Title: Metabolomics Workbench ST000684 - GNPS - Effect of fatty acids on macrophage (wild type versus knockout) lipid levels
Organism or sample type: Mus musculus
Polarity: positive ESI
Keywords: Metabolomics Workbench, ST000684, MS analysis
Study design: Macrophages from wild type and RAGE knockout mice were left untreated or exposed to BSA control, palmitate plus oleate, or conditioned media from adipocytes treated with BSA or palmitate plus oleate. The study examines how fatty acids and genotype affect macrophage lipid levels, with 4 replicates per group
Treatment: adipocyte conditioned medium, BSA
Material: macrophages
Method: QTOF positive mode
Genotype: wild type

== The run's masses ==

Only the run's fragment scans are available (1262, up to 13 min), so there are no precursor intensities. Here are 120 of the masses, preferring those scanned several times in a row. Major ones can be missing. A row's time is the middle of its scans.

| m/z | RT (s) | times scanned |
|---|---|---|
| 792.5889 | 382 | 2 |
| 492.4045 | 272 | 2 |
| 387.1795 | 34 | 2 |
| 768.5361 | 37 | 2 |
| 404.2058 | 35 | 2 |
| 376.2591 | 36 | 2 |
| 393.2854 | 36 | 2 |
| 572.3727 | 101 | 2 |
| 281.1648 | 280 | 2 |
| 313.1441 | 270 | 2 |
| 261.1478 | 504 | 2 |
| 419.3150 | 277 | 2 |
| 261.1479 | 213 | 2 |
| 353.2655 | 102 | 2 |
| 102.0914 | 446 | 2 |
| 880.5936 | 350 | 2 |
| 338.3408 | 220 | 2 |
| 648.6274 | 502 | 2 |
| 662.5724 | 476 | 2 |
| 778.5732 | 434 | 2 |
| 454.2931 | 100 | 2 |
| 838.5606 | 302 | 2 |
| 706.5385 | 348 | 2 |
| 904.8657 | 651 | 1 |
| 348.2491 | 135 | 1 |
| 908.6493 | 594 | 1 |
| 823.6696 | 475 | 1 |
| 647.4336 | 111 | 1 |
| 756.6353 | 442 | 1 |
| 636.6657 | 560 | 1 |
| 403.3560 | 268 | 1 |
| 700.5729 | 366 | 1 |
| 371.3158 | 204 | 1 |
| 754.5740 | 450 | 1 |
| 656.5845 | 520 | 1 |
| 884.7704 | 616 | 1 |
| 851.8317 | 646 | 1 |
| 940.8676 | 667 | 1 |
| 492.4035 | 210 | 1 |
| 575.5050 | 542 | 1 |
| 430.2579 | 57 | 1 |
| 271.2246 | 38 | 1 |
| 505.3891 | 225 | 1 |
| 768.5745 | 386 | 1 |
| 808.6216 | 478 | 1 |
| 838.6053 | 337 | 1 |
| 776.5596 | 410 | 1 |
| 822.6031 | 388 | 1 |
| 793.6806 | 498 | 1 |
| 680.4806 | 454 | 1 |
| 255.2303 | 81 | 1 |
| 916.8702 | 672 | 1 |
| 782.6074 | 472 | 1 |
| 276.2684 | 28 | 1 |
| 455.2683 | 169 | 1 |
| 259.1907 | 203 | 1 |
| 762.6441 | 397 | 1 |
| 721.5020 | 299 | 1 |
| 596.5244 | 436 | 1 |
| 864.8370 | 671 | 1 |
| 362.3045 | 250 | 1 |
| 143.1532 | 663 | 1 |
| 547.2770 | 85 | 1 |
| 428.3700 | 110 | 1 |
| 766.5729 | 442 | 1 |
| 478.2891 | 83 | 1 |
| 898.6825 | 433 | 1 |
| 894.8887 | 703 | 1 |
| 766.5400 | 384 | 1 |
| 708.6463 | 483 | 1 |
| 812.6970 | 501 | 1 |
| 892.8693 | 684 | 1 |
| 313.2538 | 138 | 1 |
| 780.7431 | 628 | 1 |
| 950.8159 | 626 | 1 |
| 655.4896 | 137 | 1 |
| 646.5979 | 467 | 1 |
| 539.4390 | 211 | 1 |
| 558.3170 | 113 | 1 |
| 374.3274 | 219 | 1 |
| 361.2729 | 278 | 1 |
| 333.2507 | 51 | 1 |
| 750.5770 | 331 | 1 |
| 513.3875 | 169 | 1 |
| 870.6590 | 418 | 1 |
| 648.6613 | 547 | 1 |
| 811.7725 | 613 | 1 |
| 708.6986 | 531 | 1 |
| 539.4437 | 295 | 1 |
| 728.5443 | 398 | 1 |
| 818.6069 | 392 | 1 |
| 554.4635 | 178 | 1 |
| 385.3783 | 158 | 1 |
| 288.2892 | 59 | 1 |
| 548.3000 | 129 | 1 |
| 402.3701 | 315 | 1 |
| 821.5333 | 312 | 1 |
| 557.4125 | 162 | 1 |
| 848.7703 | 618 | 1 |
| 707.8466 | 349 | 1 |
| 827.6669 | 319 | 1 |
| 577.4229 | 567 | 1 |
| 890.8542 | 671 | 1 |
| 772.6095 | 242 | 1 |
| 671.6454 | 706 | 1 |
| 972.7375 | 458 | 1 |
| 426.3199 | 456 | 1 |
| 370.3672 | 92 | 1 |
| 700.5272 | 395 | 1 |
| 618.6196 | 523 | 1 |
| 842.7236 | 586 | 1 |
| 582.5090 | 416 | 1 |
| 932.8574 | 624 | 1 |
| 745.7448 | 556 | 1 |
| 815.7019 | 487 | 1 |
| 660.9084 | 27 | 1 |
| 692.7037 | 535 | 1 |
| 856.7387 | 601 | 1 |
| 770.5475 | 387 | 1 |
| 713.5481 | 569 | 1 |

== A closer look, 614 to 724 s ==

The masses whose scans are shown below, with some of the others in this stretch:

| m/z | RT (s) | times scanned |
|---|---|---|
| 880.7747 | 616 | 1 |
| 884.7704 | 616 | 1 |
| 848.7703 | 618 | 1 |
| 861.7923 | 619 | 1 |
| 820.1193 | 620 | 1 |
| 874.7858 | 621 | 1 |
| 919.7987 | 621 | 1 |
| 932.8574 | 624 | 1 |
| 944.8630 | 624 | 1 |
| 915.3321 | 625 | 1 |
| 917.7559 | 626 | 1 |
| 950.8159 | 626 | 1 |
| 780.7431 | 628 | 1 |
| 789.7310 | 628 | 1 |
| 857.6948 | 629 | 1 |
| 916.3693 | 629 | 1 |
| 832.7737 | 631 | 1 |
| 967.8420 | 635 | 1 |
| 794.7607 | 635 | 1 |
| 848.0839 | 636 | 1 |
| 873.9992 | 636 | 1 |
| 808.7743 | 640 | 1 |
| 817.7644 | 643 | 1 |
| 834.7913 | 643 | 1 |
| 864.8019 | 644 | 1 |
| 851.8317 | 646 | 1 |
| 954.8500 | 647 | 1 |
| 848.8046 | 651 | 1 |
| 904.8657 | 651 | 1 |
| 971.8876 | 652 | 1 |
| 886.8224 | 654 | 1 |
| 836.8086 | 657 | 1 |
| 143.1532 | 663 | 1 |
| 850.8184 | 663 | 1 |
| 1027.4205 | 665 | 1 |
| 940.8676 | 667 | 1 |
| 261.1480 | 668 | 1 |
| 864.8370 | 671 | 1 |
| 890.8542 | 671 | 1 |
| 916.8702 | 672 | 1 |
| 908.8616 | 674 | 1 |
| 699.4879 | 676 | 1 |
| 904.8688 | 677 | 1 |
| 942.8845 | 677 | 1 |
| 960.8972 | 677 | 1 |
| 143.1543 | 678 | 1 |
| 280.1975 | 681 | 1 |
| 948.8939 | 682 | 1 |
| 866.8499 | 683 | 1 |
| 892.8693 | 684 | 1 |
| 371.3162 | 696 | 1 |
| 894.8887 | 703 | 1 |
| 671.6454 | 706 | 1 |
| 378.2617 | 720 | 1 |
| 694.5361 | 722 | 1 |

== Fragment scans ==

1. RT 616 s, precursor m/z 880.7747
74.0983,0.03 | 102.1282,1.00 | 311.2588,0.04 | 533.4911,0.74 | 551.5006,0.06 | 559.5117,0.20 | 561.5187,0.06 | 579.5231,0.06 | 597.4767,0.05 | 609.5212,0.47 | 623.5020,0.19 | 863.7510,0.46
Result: Ion formula probably C57H102NO5+. This ion alone may not settle the call.
Fragment ions:
  m/z 102.1282 C6H16N+
  m/z 533.4911 C35H65O3+
  m/z 551.5006 C35H67O4+
  m/z 559.5117 C40H65N+•
  m/z 609.5212 C41H69O3+
  m/z 623.5020 C41H67O4+
  m/z 863.7510 C57H99O5+

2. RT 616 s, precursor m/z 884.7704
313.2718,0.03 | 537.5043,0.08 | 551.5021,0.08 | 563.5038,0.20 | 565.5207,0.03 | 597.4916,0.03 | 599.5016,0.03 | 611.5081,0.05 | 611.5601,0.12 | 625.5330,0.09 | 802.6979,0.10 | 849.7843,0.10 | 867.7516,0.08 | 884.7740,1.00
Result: The ion is C56H102NO6+.
Fragment ions:
  m/z 313.2718 C19H37O3+
  m/z 537.5043 C38H65O+
  m/z 551.5021 C35H67O4+
  m/z 563.5038 C36H67O4+
  m/z 565.5207 C36H69O4+
  m/z 599.5016 C39H67O4+
  m/z 611.5601 C38H75O5+
  m/z 884.7740 precursor

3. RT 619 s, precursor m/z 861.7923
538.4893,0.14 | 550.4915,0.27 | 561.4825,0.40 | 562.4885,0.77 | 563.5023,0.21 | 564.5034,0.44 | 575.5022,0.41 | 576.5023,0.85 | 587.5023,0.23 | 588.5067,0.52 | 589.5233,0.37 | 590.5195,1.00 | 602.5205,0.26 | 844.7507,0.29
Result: Ion formula probably C55H105O6+.

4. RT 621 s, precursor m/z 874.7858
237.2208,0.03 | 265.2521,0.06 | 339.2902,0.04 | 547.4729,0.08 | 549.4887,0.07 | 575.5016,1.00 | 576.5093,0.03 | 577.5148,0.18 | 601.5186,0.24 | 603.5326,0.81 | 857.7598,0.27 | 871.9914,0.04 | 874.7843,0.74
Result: Lipid: TG 52:3 (C55H100O6, [M+NH4]+). Only the total of carbons and double bonds is known.
Fragment ions:
  m/z 265.2521 C18H33O+
  m/z 339.2902 C21H39O3+
  m/z 547.4729 C35H63O4+
  m/z 549.4887 C35H65O4+
  m/z 575.5016 C37H67O4+
  m/z 601.5186 C39H69O4+
  m/z 603.5326 C39H71O4+
  m/z 857.7598 C55H101O6+
  m/z 874.7843 precursor

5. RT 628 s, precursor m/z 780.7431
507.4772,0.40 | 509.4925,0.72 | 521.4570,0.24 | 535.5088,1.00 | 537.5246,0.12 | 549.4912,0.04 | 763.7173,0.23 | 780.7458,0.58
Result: C49H98NO5+; most likely C49H94O5 as [M+NH4]+. No structure assigned. Class: Glycerolipids.
Fragment ions:
  m/z 507.4772 C33H63O3+
  m/z 509.4925 C33H65O3+
  m/z 535.5088 C35H67O3+
  m/z 537.5246 C35H69O3+
  m/z 763.7173 C49H95O5+
  m/z 780.7458 precursor

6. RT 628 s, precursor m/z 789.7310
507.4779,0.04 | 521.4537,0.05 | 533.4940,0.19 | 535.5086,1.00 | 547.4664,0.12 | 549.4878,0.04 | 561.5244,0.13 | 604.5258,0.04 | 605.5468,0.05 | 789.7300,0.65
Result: Ion formula probably C51H97O5+. This ion alone may not settle the call.
Fragment ions:
  m/z 507.4779 C33H63O3+
  m/z 521.4537 C33H61O4+
  m/z 533.4940 C35H65O3+
  m/z 535.5086 C35H67O3+
  m/z 549.4878 C35H65O4+
  m/z 561.5244 C37H69O3+
  m/z 605.5468 C39H73O4+
  m/z 789.7300 precursor

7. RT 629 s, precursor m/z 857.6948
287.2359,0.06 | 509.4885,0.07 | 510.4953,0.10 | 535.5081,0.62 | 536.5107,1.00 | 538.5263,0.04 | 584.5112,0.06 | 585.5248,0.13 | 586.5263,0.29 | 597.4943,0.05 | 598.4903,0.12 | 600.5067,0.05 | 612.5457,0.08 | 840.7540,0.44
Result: Ion formula probably C52H98KO6+. This ion alone may not settle the call.

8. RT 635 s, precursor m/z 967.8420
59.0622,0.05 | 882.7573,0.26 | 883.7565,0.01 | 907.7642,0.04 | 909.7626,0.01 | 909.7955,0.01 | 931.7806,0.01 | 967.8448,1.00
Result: Ion formula probably C61H111N2O6+. This ion alone may not settle the call.

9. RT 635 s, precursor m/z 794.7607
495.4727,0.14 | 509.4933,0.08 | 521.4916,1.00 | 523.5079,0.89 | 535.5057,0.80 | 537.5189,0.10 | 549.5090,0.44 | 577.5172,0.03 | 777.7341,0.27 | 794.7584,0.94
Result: The ion is C50H100NO5+. Class: Glycerolipids.
Fragment ions:
  m/z 509.4933 C33H65O3+
  m/z 521.4916 C34H65O3+
  m/z 523.5079 C34H67O3+
  m/z 535.5057 C35H67O3+
  m/z 777.7341 C50H97O5+
  m/z 794.7584 precursor

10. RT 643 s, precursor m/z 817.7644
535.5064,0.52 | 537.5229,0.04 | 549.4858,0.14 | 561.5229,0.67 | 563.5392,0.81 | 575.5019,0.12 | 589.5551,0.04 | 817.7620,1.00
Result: Ion formula probably C53H101O5+.
Fragment ions:
  m/z 535.5064 C35H67O3+
  m/z 537.5229 C35H69O3+
  m/z 549.4858 C35H65O4+
  m/z 561.5229 C37H69O3+
  m/z 563.5392 C37H71O3+
  m/z 575.5019 C37H67O4+
  m/z 589.5551 C39H73O3+
  m/z 817.7620 precursor

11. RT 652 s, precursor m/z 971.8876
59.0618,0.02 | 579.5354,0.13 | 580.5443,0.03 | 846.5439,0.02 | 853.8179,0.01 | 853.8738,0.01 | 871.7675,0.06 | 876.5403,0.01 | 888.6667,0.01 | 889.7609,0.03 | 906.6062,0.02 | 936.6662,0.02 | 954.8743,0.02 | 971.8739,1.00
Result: Ion formula probably C62H116NO6+. The selected precursor is its M+1 isotope peak.

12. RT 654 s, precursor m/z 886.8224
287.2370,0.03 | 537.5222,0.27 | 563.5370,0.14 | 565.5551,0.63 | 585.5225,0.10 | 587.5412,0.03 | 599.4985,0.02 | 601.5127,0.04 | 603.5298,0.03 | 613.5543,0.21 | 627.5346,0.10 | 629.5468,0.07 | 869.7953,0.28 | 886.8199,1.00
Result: Ion formula probably C57H108NO5+.
Fragment ions:
  m/z 287.2370 C20H31O+
  m/z 537.5222 C35H69O3+
  m/z 563.5370 C37H71O3+
  m/z 565.5551 C37H73O3+
  m/z 585.5225 C39H69O3+
  m/z 587.5412 C39H71O3+
  m/z 613.5543 C41H73O3+
  m/z 629.5468 C41H73O4+
  m/z 869.7953 C57H105O5+
  m/z 886.8199 precursor

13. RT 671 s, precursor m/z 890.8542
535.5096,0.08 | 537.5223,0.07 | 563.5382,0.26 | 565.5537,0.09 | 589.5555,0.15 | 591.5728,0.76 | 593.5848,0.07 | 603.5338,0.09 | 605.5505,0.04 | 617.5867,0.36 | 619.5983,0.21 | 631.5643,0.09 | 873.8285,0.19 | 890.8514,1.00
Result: Tentative: TG O-54:2 (C57H108O5, [M+NH4]+). Belongs to ether triacylglycerol.
Fragment ions:
  m/z 537.5223 C35H69O3+
  m/z 563.5382 C37H71O3+
  m/z 589.5555 C39H73O3+
  m/z 591.5728 C39H75O3+
  m/z 605.5505 C39H73O4+
  m/z 873.8285 C57H109O5+
  m/z 890.8514 precursor

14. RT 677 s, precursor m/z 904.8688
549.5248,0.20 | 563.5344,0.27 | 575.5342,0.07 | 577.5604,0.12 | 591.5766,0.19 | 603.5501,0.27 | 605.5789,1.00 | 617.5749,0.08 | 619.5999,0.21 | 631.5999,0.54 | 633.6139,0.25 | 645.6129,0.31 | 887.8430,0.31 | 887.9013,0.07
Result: The ion is C58H114NO5+.

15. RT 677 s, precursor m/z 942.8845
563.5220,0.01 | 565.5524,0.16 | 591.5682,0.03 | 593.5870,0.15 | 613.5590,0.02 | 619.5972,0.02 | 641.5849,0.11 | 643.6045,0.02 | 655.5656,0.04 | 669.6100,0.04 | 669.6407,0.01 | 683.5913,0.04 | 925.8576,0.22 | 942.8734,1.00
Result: Ion formula probably C61H116NO5+.
Fragment ions:
  m/z 565.5524 C37H73O3+
  m/z 591.5682 C39H75O3+
  m/z 593.5870 C39H77O3+
  m/z 641.5849 C43H77O3+
  m/z 643.6045 C43H79O3+
  m/z 669.6407 C42H85O5+
  m/z 925.8576 C61H113O5+
  m/z 942.8734 precursor

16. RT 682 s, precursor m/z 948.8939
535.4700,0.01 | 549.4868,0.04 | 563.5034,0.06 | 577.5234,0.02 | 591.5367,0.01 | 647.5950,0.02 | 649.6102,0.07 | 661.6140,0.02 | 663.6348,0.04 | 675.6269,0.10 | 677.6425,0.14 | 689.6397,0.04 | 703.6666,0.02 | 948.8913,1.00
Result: Lipid: TG 57:1 (C60H114O6, [M+NH4]+).
Fragment ions:
  m/z 535.4700 C34H63O4+
  m/z 549.4868 C35H65O4+
  m/z 563.5034 C36H67O4+
  m/z 591.5367 C38H71O4+
  m/z 647.5950 C42H79O4+
  m/z 649.6102 C42H81O4+
  m/z 661.6140 C43H81O4+
  m/z 675.6269 C44H83O4+
  m/z 677.6425 C44H85O4+
  m/z 948.8913 precursor

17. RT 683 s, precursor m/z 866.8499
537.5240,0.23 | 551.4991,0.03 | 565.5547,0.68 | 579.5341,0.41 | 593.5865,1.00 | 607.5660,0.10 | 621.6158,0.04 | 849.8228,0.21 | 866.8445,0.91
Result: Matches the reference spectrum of TG O-52:0: C55H108O5, ion [M+NH4]+. Class: ether triacylglycerol.
Fragment ions:
  m/z 565.5547 C37H73O3+
  m/z 593.5865 C39H77O3+
  m/z 866.8445 precursor

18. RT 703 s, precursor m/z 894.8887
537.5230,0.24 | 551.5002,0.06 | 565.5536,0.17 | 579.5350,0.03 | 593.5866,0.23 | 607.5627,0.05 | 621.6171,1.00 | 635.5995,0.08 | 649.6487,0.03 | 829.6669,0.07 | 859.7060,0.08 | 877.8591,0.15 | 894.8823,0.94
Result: Ion formula probably C57H116NO5+.
Fragment ions:
  m/z 537.5230 C35H69O3+
  m/z 565.5536 C37H73O3+
  m/z 593.5866 C39H77O3+
  m/z 621.6171 C41H81O3+
  m/z 877.8591 C57H113O5+
  m/z 894.8823 precursor

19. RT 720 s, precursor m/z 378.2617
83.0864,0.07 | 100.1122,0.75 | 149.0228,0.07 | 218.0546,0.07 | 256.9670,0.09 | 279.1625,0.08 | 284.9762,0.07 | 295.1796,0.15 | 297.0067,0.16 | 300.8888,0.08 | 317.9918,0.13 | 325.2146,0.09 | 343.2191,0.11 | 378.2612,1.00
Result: By mass alone: 100.1122 C6H14N+. No formula scored well. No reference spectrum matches.

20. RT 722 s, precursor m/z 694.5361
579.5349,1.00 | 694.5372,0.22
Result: The ion is C37H77NO8P+.

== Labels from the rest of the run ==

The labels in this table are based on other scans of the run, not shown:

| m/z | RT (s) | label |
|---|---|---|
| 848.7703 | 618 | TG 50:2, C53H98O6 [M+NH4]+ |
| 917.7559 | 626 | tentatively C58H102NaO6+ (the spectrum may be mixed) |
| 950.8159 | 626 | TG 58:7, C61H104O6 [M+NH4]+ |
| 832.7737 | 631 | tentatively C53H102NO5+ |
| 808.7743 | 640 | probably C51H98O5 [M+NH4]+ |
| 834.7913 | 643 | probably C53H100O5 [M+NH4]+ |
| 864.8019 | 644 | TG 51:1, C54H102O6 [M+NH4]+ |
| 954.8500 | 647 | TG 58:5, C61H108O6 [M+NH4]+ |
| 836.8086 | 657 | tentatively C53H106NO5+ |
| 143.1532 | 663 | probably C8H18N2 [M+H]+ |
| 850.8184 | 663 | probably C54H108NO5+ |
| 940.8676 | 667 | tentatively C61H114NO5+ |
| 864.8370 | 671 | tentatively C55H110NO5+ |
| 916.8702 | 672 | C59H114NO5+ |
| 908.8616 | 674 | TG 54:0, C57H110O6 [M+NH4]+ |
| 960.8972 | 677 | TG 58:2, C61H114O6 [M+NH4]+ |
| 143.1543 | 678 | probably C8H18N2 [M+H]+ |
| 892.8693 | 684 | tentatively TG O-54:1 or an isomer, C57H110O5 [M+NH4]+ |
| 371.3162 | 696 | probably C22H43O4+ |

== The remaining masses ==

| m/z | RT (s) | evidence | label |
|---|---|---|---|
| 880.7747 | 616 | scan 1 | tentatively C57H102NO5+ |
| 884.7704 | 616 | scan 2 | C56H102NO6+ |
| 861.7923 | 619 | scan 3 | tentatively C55H105O6+ |
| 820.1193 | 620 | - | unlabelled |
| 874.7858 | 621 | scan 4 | TG 52:3, C55H100O6 [M+NH4]+ |
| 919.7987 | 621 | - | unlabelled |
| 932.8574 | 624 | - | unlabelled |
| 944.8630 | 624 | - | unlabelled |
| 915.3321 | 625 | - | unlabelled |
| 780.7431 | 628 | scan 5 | probably C49H94O5 [M+NH4]+ |
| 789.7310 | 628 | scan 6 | tentatively C51H97O5+ |
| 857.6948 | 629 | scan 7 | tentatively C52H98KO6+ |
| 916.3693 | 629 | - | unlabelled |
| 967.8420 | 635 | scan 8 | tentatively C61H111N2O6+ |
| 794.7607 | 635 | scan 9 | C50H100NO5+ |
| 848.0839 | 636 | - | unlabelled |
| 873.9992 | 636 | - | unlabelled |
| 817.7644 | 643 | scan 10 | tentatively C53H101O5+ |
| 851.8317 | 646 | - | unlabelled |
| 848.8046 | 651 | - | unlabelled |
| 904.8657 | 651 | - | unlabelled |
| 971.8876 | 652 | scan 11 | perhaps an isotope peak of C62H116NO6+ |
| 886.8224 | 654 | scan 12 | tentatively C57H108NO5+ |
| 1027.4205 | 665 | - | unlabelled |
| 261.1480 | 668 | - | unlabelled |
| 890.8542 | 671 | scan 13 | tentatively TG O-54:2 or an isomer, C57H108O5 [M+NH4]+ |
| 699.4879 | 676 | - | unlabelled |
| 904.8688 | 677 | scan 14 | probably C58H114NO5+ |
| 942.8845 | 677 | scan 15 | tentatively C61H116NO5+ |
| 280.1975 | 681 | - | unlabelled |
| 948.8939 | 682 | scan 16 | TG 57:1, C60H114O6 [M+NH4]+ |
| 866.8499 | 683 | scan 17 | putatively TG O-52:0, C55H108O5 [M+NH4]+ |
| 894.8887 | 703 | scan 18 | tentatively C57H116NO5+ |
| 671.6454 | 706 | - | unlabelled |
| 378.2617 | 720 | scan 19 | unlabelled |
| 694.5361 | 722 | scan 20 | probably C37H77NO8P+ |